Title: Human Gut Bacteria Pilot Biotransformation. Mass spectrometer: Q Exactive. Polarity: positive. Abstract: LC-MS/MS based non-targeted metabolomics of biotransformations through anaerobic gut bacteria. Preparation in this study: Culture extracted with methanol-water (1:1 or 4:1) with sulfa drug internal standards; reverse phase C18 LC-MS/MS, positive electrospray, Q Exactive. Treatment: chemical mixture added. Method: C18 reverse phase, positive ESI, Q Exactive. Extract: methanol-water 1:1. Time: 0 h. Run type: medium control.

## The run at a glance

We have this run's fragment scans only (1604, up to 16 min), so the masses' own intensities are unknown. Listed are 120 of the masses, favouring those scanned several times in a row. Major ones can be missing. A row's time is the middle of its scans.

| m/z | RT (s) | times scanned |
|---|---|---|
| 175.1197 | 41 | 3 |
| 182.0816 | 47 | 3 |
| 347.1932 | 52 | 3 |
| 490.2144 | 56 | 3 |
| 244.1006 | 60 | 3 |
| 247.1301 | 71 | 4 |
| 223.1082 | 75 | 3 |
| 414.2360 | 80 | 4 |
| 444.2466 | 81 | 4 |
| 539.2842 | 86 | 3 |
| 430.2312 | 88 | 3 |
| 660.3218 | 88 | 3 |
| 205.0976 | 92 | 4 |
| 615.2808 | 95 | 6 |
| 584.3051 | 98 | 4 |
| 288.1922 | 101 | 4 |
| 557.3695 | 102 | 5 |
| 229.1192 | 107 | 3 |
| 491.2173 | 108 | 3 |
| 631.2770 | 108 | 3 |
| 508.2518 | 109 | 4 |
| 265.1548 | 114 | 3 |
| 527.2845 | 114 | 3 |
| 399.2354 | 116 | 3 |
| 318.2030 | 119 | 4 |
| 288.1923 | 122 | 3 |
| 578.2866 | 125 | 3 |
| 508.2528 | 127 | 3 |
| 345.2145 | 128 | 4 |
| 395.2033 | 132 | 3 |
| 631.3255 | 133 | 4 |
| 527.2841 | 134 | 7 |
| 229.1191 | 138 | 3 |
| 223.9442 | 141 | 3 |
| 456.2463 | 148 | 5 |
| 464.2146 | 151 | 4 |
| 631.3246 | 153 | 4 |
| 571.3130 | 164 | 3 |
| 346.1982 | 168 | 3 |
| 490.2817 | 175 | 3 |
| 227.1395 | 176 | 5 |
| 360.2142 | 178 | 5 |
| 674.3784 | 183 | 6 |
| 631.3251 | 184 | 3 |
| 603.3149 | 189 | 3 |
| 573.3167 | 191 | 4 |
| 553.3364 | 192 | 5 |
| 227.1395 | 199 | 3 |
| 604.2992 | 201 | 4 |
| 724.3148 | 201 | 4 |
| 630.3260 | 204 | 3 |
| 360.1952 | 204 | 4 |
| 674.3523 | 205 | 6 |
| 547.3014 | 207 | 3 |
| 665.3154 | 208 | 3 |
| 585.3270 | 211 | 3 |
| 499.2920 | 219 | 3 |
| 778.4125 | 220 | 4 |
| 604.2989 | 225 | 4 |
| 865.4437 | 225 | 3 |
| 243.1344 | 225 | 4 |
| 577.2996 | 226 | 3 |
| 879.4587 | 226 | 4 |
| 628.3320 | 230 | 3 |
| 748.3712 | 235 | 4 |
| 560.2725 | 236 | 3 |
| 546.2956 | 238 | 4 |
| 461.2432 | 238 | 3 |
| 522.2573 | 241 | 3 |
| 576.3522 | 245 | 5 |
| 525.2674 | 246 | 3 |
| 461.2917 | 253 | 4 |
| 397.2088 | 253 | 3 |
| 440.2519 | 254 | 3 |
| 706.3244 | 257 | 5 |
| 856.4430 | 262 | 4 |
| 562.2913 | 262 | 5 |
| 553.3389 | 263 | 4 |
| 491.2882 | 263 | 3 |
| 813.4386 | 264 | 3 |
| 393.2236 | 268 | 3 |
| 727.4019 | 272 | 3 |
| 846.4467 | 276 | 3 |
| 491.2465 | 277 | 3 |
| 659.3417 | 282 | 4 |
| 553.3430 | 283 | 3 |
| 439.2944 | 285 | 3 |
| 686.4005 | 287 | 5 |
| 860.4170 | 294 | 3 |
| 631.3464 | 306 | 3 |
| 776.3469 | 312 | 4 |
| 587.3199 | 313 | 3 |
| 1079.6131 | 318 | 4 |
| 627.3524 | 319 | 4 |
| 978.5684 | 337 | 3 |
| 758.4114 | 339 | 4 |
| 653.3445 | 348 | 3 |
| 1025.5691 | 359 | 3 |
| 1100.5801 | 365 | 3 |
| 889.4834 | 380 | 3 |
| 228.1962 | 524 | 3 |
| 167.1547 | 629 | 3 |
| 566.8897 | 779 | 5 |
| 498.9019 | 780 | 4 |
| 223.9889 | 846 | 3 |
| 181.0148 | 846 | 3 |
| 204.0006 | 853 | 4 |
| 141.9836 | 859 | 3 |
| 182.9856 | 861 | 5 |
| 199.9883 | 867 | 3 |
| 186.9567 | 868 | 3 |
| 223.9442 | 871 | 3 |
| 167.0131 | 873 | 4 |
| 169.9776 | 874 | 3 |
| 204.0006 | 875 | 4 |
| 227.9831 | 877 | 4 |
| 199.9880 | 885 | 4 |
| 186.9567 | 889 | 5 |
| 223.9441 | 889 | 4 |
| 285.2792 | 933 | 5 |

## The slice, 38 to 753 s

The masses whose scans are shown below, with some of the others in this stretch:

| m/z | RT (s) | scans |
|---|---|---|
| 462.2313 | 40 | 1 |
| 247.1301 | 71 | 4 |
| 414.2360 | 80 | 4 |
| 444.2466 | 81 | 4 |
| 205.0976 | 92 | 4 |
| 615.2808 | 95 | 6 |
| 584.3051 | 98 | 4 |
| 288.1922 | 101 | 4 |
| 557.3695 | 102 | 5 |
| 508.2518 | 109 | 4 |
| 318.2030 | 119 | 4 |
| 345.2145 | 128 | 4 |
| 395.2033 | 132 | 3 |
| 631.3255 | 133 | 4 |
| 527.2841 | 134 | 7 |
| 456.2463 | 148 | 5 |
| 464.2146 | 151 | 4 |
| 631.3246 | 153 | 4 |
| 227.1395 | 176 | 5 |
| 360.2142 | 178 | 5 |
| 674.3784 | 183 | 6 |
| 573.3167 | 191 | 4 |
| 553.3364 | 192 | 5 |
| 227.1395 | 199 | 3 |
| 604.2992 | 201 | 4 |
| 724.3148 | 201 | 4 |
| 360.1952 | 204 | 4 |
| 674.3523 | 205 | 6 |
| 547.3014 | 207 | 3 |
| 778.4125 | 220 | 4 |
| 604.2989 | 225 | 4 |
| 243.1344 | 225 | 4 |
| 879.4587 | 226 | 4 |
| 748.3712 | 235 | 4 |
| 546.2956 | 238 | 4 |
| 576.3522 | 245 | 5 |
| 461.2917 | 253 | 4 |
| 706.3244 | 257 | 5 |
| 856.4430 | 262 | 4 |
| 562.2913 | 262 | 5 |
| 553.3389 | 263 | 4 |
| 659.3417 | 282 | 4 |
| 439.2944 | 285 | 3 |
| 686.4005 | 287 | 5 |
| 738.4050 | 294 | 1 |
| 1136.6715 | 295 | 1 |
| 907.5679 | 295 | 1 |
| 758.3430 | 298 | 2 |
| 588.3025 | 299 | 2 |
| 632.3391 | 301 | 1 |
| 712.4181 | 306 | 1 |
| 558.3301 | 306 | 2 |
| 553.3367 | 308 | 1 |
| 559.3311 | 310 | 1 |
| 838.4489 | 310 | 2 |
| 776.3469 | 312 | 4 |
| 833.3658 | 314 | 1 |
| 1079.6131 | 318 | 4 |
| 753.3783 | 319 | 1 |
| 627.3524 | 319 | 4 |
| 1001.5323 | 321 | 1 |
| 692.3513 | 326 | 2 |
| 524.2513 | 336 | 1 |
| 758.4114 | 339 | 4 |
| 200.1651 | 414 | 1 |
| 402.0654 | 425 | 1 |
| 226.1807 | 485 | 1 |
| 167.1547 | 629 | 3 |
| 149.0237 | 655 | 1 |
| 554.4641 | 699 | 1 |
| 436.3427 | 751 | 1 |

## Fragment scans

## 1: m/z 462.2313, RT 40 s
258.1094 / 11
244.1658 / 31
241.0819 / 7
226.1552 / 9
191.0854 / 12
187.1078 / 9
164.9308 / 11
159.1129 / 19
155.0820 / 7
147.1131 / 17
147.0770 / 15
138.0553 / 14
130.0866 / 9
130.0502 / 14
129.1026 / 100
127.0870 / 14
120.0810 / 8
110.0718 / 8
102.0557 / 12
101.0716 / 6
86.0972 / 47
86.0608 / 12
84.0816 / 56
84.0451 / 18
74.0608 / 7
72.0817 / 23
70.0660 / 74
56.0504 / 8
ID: Low-mass fragments fit 159.1129 C7H15N2O2+, 129.1026 C6H13N2O+, 86.0972 C5H12N+, 84.0816 C5H10N+, 84.0451 C4H6NO+. Commonly read as 86.0972 (leucine or isoleucine immonium), 84.0816 (lysine or pipecolate immonium), 84.0451 (glutamate or glutamine fragment), though other structures fit.

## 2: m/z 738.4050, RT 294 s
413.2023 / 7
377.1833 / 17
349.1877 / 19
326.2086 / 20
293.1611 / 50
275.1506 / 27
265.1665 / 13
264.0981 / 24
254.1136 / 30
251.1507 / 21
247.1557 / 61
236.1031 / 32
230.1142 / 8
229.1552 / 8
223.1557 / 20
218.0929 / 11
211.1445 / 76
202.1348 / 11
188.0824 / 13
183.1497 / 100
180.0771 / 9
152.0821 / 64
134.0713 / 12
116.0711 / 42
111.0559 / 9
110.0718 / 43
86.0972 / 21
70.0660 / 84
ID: Likely formula C34H55N7O11 ([M+H]+, ion C34H56N7O11+).
Candidates for C34H55N7O11 [M+H]+, with the chance of each: CC(C)CC(NC(=O)C1CCCN1C(=O)C(CC(C)C)NC(=O)C(Cc1cnc[nH]1)NCC(=O)C(O)C(O)C(O)CO)C(=O)N1CCCC1C(=O)O (in silico) (0.13); not listed (0.87)

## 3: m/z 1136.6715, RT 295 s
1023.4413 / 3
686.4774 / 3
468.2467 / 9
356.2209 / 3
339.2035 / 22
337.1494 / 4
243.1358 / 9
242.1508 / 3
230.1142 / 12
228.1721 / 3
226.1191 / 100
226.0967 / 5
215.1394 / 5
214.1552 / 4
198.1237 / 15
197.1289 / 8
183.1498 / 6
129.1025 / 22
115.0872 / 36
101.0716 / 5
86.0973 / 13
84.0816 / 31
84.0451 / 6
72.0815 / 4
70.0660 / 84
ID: Low-mass fragments fit 129.1025 C6H13N2O+, 115.0872 C5H11N2O+, 101.0716 C4H9N2O+, 84.0816 C5H10N+, 84.0451 C4H6NO+. Commonly read as 84.0816 (lysine or pipecolate immonium), though other structures fit.

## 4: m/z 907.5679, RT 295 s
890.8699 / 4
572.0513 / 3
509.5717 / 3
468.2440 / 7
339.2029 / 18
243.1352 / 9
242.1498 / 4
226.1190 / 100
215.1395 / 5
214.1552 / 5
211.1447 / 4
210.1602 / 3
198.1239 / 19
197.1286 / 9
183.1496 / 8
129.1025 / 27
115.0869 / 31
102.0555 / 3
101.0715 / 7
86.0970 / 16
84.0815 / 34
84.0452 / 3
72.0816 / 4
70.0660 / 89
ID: Low-mass fragments fit 129.1025 C6H13N2O+, 115.0869 C5H11N2O+, 101.0715 C4H9N2O+, 86.0970 C5H12N+, 84.0815 C5H10N+. Commonly read as 86.0970 (leucine or isoleucine immonium), 84.0815 (lysine or pipecolate immonium), though other structures fit.

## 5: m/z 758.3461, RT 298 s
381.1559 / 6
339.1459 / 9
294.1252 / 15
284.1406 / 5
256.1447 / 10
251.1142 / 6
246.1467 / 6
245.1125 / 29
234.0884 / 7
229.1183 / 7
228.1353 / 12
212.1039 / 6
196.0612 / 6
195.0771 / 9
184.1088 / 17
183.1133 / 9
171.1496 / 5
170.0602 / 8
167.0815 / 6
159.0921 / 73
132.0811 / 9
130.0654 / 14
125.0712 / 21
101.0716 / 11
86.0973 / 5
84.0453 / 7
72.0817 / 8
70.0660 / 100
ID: Best ion formula, uncertain: C34H48N9O11+.

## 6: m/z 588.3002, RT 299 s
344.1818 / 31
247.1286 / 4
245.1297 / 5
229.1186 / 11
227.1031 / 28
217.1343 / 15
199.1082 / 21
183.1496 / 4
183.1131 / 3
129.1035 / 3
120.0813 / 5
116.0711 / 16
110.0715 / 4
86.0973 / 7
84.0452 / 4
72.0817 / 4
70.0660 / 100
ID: Best ion formula, uncertain: C24H42N7O10+. This spectrum alone may not be enough to confirm it.

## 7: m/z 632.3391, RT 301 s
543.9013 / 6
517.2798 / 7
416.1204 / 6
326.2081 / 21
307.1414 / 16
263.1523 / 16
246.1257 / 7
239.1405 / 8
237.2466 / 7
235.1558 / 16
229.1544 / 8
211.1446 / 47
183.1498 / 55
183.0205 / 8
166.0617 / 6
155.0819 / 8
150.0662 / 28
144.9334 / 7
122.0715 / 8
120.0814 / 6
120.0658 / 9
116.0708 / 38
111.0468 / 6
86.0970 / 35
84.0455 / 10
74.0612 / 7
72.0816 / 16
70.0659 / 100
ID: Best ion formula, uncertain: C30H46N7O8+. This spectrum alone may not be enough to confirm it.

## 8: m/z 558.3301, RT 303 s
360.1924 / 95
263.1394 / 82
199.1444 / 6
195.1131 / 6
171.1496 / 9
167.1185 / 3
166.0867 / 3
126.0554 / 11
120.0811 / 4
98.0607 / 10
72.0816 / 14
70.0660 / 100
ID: Likely CC(C)C(N)C(=O)NC(C(=O)N1CCCC1C(=O)N1CCCC1C(=O)NC(Cc1ccccc1)C(=O)O)C(C)C or a close isomer (C29H43N5O6, [M+H]+).

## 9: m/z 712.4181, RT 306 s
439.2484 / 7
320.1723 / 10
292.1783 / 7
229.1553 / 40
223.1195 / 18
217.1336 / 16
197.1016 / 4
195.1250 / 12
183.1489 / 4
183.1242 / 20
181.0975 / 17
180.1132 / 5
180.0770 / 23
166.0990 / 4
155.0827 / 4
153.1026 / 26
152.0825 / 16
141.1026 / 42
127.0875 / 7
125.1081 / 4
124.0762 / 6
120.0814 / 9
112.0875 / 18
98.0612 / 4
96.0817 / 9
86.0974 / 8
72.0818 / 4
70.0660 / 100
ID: Low-mass fragments fit 153.1026 C8H13N2O+, 152.0825 C7H10N3O+, 141.1026 C7H13N2O+, 120.0814 C8H10N+, 112.0875 C5H10N3+.

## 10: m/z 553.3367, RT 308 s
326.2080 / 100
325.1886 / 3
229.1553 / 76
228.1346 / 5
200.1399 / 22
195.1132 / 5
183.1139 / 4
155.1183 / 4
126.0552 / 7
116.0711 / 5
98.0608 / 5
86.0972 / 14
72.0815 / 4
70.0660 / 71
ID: [M+H]+ of C26H44N6O7; a weak lead is CCC(C)C(NC(=O)C(N)CC(N)=O)C(=O)N1CCCC1C(=O)N1CCCC1C(=O)NC(CC(C)C)C(=O)O or something close to it. This scan alone may not settle the call.

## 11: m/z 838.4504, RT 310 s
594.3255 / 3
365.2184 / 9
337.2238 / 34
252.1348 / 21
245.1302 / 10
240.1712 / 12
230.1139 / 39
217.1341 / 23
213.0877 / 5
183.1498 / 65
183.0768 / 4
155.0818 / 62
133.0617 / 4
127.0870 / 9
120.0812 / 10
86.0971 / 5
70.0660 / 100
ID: [M+H]+ of C41H59N9O10; a weak lead is CCC(C)C(NC(=O)C1CCCN1C(=O)CNC(=O)C1CCCN1C(=O)C(Cc1ccccc1)NC(=O)C1CCCN1)C(=O)N1CCCC1C(=O)NC(CC(N)=O)C(=O)O or something close to it.
Candidates for C41H59N9O10 [M+H]+, with the chance of each: CCC(C)C(NC(=O)C1CCCN1C(=O)CNC(=O)C1CCCN1C(=O)C(Cc1ccccc1)NC(=O)C1CCCN1)C(=O)N1CCCC1C(=O)NC(CC(N)=O)C(=O)O (0.42); CC(C)CC(NC(=O)C1CCCN1C(=O)CNC(=O)C1CCCN1C(=O)C(Cc1ccccc1)NC(=O)C1CCCN1)C(=O)N1CCCC1C(=O)NC(CC(N)=O)C(=O)O (in silico) (0.03); not listed (0.55)

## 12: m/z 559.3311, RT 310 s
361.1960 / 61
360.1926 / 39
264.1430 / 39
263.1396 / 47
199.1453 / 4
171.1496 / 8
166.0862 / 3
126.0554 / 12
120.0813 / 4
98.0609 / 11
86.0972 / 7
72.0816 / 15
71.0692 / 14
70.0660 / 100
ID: Low-mass fragments fit 171.1496 C9H19N2O+, 126.0554 C6H8NO2+, 98.0609 C5H8NO+, 86.0972 C5H12N+.

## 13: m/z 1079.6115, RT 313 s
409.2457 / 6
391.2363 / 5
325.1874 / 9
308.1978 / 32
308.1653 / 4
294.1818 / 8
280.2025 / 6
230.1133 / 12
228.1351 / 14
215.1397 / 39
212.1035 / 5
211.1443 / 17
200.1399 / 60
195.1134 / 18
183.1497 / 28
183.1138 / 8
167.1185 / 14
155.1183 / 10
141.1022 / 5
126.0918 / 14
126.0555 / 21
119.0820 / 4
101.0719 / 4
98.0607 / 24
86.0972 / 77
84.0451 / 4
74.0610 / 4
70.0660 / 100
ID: [M+H]+ of C49H82N12O15; a weak lead is CCC(C)C(NC(=O)C(N)CC(N)=O)C(=O)N1CCCC1C(=O)N1CCCC1C(=O)NC(CC(C)C)C(=O)NC(C(=O)NC(CCC(N)=O)C(=O)NC(C(=O)N1CCCC1C(=O)NC(C(=O)O)C(C)C)C(C)O)C(C)O or something close to it.
Candidates for C49H82N12O15 [M+H]+, with the chance of each: CCC(C)C(NC(=O)C(N)CC(N)=O)C(=O)N1CCCC1C(=O)N1CCCC1C(=O)NC(CC(C)C)C(=O)NC(C(=O)NC(CCC(N)=O)C(=O)NC(C(=O)N1CCCC1C(=O)NC(C(=O)O)C(C)C)C(C)O)C(C)O (0.25); not listed (0.75)

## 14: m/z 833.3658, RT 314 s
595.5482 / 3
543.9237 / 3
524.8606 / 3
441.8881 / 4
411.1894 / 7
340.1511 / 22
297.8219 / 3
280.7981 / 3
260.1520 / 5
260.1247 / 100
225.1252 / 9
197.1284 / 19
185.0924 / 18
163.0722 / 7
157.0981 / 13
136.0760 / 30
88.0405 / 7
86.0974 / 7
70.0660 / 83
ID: Likely formula C37H52N8O14 ([M+H]+, ion C37H53N8O14+).
Candidates for C37H52N8O14 [M+H]+, with the chance of each: CC(C)CC(NC(=O)C1CCC(=O)N1)C(=O)NC(CC(=O)O)C(=O)NC(C)C(=O)NC(Cc1ccc(O)cc1)C(=O)N1CCCC1C(=O)NC(CO)C(=O)NCC(=O)O (in silico) (0.09); CCC(C)C(NC(=O)C1CCC(=O)N1)C(=O)NC(CC(=O)O)C(=O)NC(C)C(=O)NC(Cc1ccc(O)cc1)C(=O)N1CCCC1C(=O)NC(CO)C(=O)NCC(=O)O (in silico) (0.03); not listed (0.88)

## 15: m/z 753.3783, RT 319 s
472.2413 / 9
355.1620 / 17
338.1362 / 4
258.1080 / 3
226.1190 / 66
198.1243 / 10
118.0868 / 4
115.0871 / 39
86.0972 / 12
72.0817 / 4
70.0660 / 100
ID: Likely formula C33H52N8O12 ([M+H]+, ion C33H53N8O12+).
Candidates for C33H52N8O12 [M+H]+, with the chance of each: CC(C)CC(NC(=O)CNC(=O)C1CCC(=O)N1)C(=O)N1CCCC1C(=O)NC(CCC(N)=O)C(=O)NC(CCC(=O)O)C(=O)NC(C(=O)O)C(C)C (in silico) (0.06); CCC(C)C(NC(=O)CNC(=O)C1CCC(=O)N1)C(=O)N1CCCC1C(=O)NC(CCC(N)=O)C(=O)NC(CCC(=O)O)C(=O)NC(C(=O)O)C(C)C (in silico) (0.04); not listed (0.90)

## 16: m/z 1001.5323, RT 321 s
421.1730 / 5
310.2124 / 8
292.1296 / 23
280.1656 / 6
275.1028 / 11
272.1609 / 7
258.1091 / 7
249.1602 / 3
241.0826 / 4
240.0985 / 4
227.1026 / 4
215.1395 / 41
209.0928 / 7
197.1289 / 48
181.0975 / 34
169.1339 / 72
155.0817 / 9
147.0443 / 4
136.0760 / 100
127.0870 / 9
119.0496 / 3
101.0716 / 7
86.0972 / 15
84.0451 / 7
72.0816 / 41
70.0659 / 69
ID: Likely CC(C)CC(NC(=O)C(NC(=O)C1CCCN1C(=O)C(CCC(=O)O)NC(=O)C(CCC(N)=O)NC(=O)C(N)Cc1ccc(O)cc1)C(C)C)C(=O)NCC(=O)N1CCCC1C(=O)NC(C(=O)O)C(C)C or a close isomer (C47H72N10O14, [M+H]+). Likely class: Carboxylic acids and derivatives.

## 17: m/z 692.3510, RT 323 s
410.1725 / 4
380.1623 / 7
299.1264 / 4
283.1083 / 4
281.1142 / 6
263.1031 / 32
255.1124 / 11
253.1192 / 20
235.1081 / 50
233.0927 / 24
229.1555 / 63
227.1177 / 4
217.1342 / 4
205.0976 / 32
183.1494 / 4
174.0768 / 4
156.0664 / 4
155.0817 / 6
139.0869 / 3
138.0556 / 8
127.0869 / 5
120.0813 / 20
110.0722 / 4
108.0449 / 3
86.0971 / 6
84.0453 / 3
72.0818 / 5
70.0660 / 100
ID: Likely formula C33H49N5O11 ([M+H]+, ion C33H50N5O11+). This scan alone may not settle the call.

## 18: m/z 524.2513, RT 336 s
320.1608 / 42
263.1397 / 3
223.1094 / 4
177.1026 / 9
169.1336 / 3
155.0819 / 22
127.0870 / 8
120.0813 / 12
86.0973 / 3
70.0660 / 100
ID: Likely formula C27H33N5O6 ([M+H]+, ion C27H34N5O6+).
Candidates for C27H33N5O6 [M+H]+, with the chance of each: NCC(=O)NC(Cc1ccccc1)C(=O)N1CCCC1C(=O)NCC(=O)NC(Cc1ccccc1)C(=O)O (in silico) (0.21); not listed (0.79)

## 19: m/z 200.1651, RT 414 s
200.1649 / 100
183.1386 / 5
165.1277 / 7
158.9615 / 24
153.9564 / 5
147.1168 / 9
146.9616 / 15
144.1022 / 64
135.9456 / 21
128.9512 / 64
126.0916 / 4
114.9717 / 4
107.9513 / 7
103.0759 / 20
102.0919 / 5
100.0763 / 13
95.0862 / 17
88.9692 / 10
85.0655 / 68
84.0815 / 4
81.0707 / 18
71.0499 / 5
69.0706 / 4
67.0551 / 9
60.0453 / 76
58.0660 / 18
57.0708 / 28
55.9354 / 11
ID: Composition C11H22NO2+; not identified further.

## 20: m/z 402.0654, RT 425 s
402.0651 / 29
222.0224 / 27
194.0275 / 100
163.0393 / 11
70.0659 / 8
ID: Best ion formula, uncertain: C19H16NO7S+.

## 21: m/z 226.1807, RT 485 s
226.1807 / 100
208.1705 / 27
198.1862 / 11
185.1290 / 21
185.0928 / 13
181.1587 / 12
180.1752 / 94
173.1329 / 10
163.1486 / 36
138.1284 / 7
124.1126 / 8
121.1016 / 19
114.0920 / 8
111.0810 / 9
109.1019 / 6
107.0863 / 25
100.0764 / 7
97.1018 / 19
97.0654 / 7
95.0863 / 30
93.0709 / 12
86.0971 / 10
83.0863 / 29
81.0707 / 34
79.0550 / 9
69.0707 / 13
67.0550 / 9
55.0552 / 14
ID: Composition C13H24NO2+; not identified further.
Candidates, with the chance of each: 13-amino-13-oxotridecanoic acid, NC(=O)CCCCCCCCCCCC(=O)O as [M+H-H2O]+ (in silico) (0.09); azacyclotetradecane-2,14-dione, O=C1CCCCCCCCCCCC(=O)N1 as [M+H]+ (0.03); 12-(methylamino)-12-oxododecanoic acid, CNC(=O)CCCCCCCCCCC(=O)O as [M+H-H2O]+ (0.03); not listed (0.85)

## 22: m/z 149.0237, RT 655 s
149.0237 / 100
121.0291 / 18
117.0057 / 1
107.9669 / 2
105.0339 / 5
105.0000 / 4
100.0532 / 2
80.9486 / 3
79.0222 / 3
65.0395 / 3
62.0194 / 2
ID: Composition C8H5O3+; not identified further.

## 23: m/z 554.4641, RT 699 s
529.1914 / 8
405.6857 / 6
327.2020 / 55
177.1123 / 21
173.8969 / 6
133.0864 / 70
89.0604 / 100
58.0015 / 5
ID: Likely formula C29H60O8 ([M+NH4]+, ion C29H64NO8+).
Candidates for C29H60O8 [M+NH4]+, with the chance of each: CCCCCCCCCCCCCCCOCCOCCOCCOCCOCCOCCOCCO (0.24); CCCCCCCCCCCCCC(C)OCCOCCOCCOCCOCCOCCOCCO (in silico) (0.06); not listed (0.70)

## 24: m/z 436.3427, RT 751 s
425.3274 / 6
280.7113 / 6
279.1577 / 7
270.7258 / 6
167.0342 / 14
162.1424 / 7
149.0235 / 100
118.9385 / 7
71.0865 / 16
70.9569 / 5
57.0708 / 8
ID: Likely formula C26H42O4 ([M+NH4]+, ion C26H46NO4+).
Candidates for C26H42O4 [M+NH4]+, with the chance of each: Dinonyl phthalate, CCCCCCCCCOC(=O)c1ccccc1C(=O)OCCCCCCCCC (0.11); Octyl decyl phthalate, CCCCCCCCCCOC(=O)c1ccccc1C(=O)OCCCCCCCC (0.05); 1-O-heptyl 2-O-undecyl benzene-1,2-dicarboxylate, CCCCCCCCCCCOC(=O)c1ccccc1C(=O)OCCCCCCC (0.04); bis(2-ethylheptyl) benzene-1,2-dicarboxylate, CCCCCC(CC)COC(=O)c1ccccc1C(=O)OCC(CC)CCCCC (0.03); not listed (0.77)

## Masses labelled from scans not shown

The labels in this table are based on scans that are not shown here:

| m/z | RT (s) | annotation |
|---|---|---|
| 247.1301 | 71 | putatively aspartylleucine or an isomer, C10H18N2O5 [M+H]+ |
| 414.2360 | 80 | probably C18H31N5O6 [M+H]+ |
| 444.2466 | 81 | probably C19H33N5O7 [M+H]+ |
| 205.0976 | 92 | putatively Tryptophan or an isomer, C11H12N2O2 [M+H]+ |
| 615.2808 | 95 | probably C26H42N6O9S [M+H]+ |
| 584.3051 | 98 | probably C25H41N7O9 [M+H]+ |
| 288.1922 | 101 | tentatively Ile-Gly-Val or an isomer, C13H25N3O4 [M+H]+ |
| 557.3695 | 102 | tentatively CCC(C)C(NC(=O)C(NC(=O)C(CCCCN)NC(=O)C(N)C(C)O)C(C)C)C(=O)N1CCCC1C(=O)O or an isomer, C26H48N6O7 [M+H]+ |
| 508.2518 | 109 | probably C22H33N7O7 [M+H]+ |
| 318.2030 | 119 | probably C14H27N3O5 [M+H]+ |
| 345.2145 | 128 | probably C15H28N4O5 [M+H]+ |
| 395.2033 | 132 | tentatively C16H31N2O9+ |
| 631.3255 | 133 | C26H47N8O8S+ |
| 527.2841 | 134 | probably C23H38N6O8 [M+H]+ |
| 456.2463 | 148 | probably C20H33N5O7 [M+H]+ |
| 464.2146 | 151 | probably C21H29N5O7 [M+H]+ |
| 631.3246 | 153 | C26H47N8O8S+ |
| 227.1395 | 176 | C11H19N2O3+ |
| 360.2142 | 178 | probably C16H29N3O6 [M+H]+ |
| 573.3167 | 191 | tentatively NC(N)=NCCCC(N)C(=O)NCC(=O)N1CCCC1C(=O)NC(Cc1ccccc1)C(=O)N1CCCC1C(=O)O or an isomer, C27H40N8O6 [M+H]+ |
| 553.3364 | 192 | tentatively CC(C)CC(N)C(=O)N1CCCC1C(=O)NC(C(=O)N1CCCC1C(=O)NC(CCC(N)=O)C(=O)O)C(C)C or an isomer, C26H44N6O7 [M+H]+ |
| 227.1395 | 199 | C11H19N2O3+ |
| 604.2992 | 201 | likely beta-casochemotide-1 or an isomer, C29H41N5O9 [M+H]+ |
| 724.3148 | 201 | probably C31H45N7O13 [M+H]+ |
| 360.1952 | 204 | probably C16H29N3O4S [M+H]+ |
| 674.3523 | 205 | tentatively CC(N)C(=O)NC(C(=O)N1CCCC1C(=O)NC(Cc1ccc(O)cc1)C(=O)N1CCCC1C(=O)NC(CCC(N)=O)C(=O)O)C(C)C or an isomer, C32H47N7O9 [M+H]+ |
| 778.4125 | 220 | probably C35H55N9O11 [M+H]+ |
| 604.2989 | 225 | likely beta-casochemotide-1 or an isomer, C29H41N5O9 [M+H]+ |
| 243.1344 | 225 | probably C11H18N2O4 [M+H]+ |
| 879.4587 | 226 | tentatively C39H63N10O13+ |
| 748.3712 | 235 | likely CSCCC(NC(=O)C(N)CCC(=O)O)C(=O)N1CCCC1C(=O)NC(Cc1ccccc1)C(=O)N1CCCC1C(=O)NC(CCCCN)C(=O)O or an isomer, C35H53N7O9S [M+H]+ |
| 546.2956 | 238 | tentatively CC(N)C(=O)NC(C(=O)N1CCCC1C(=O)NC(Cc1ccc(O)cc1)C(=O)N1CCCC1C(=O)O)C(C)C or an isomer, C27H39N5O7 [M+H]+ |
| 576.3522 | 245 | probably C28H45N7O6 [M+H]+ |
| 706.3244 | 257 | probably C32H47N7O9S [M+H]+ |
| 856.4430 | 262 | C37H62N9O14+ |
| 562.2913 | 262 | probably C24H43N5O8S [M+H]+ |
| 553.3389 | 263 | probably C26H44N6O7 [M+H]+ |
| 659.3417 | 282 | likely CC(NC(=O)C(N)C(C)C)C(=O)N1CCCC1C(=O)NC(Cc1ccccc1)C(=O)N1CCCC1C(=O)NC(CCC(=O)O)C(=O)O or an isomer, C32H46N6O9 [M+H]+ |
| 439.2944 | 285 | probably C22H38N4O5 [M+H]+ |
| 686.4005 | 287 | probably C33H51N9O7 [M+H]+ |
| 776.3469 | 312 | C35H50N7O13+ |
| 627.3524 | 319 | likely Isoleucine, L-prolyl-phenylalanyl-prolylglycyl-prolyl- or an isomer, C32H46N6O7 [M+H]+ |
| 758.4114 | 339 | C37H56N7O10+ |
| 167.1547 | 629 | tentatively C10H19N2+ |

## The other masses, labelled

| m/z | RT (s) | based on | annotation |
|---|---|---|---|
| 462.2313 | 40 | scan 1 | no label |
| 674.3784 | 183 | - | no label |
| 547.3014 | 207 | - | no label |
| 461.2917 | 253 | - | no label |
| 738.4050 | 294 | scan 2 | probably C34H55N7O11 [M+H]+ |
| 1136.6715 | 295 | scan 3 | no label |
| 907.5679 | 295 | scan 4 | no label |
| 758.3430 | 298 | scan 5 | tentatively C34H48N9O11+ |
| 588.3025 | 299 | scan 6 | tentatively C24H42N7O10+ |
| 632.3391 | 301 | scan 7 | tentatively C30H46N7O8+ |
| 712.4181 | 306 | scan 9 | no label |
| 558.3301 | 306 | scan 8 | likely CC(C)C(N)C(=O)NC(C(=O)N1CCCC1C(=O)N1CCCC1C(=O)NC(Cc1ccccc1)C(=O)O)C(C)C or an isomer, C29H43N5O6 [M+H]+ |
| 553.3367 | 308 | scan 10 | tentatively CCC(C)C(NC(=O)C(N)CC(N)=O)C(=O)N1CCCC1C(=O)N1CCCC1C(=O)NC(CC(C)C)C(=O)O or an isomer, C26H44N6O7 [M+H]+ |
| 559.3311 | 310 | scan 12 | no label |
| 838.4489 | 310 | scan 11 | tentatively CCC(C)C(NC(=O)C1CCCN1C(=O)CNC(=O)C1CCCN1C(=O)C(Cc1ccccc1)NC(=O)C1CCCN1)C(=O)N1CCCC1C(=O)NC(CC(N)=O)C(=O)O or an isomer, C41H59N9O10 [M+H]+ |
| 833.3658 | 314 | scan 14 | probably C37H52N8O14 [M+H]+ |
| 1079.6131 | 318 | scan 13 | tentatively CCC(C)C(NC(=O)C(N)CC(N)=O)C(=O)N1CCCC1C(=O)N1CCCC1C(=O)NC(CC(C)C)C(=O)NC(C(=O)NC(CCC(N)=O)C(=O)NC(C(=O)N1CCCC1C(=O)NC(C(=O)O)C(C)C)C(C)O)C(C)O or an isomer, C49H82N12O15 [M+H]+ |
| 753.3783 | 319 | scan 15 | probably C33H52N8O12 [M+H]+ |
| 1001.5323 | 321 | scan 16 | likely CC(C)CC(NC(=O)C(NC(=O)C1CCCN1C(=O)C(CCC(=O)O)NC(=O)C(CCC(N)=O)NC(=O)C(N)Cc1ccc(O)cc1)C(C)C)C(=O)NCC(=O)N1CCCC1C(=O)NC(C(=O)O)C(C)C or an isomer, C47H72N10O14 [M+H]+ |
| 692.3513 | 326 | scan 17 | probably C33H49N5O11 [M+H]+ |
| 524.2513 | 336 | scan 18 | probably C27H33N5O6 [M+H]+ |
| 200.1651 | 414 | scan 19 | C11H22NO2+ |
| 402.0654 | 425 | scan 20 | tentatively C19H16NO7S+ |
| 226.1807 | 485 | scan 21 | C13H24NO2+ |
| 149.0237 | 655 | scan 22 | C8H5O3+ |
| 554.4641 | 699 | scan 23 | probably C29H60O8 [M+NH4]+ |
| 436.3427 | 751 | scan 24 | probably C26H42O4 [M+NH4]+ |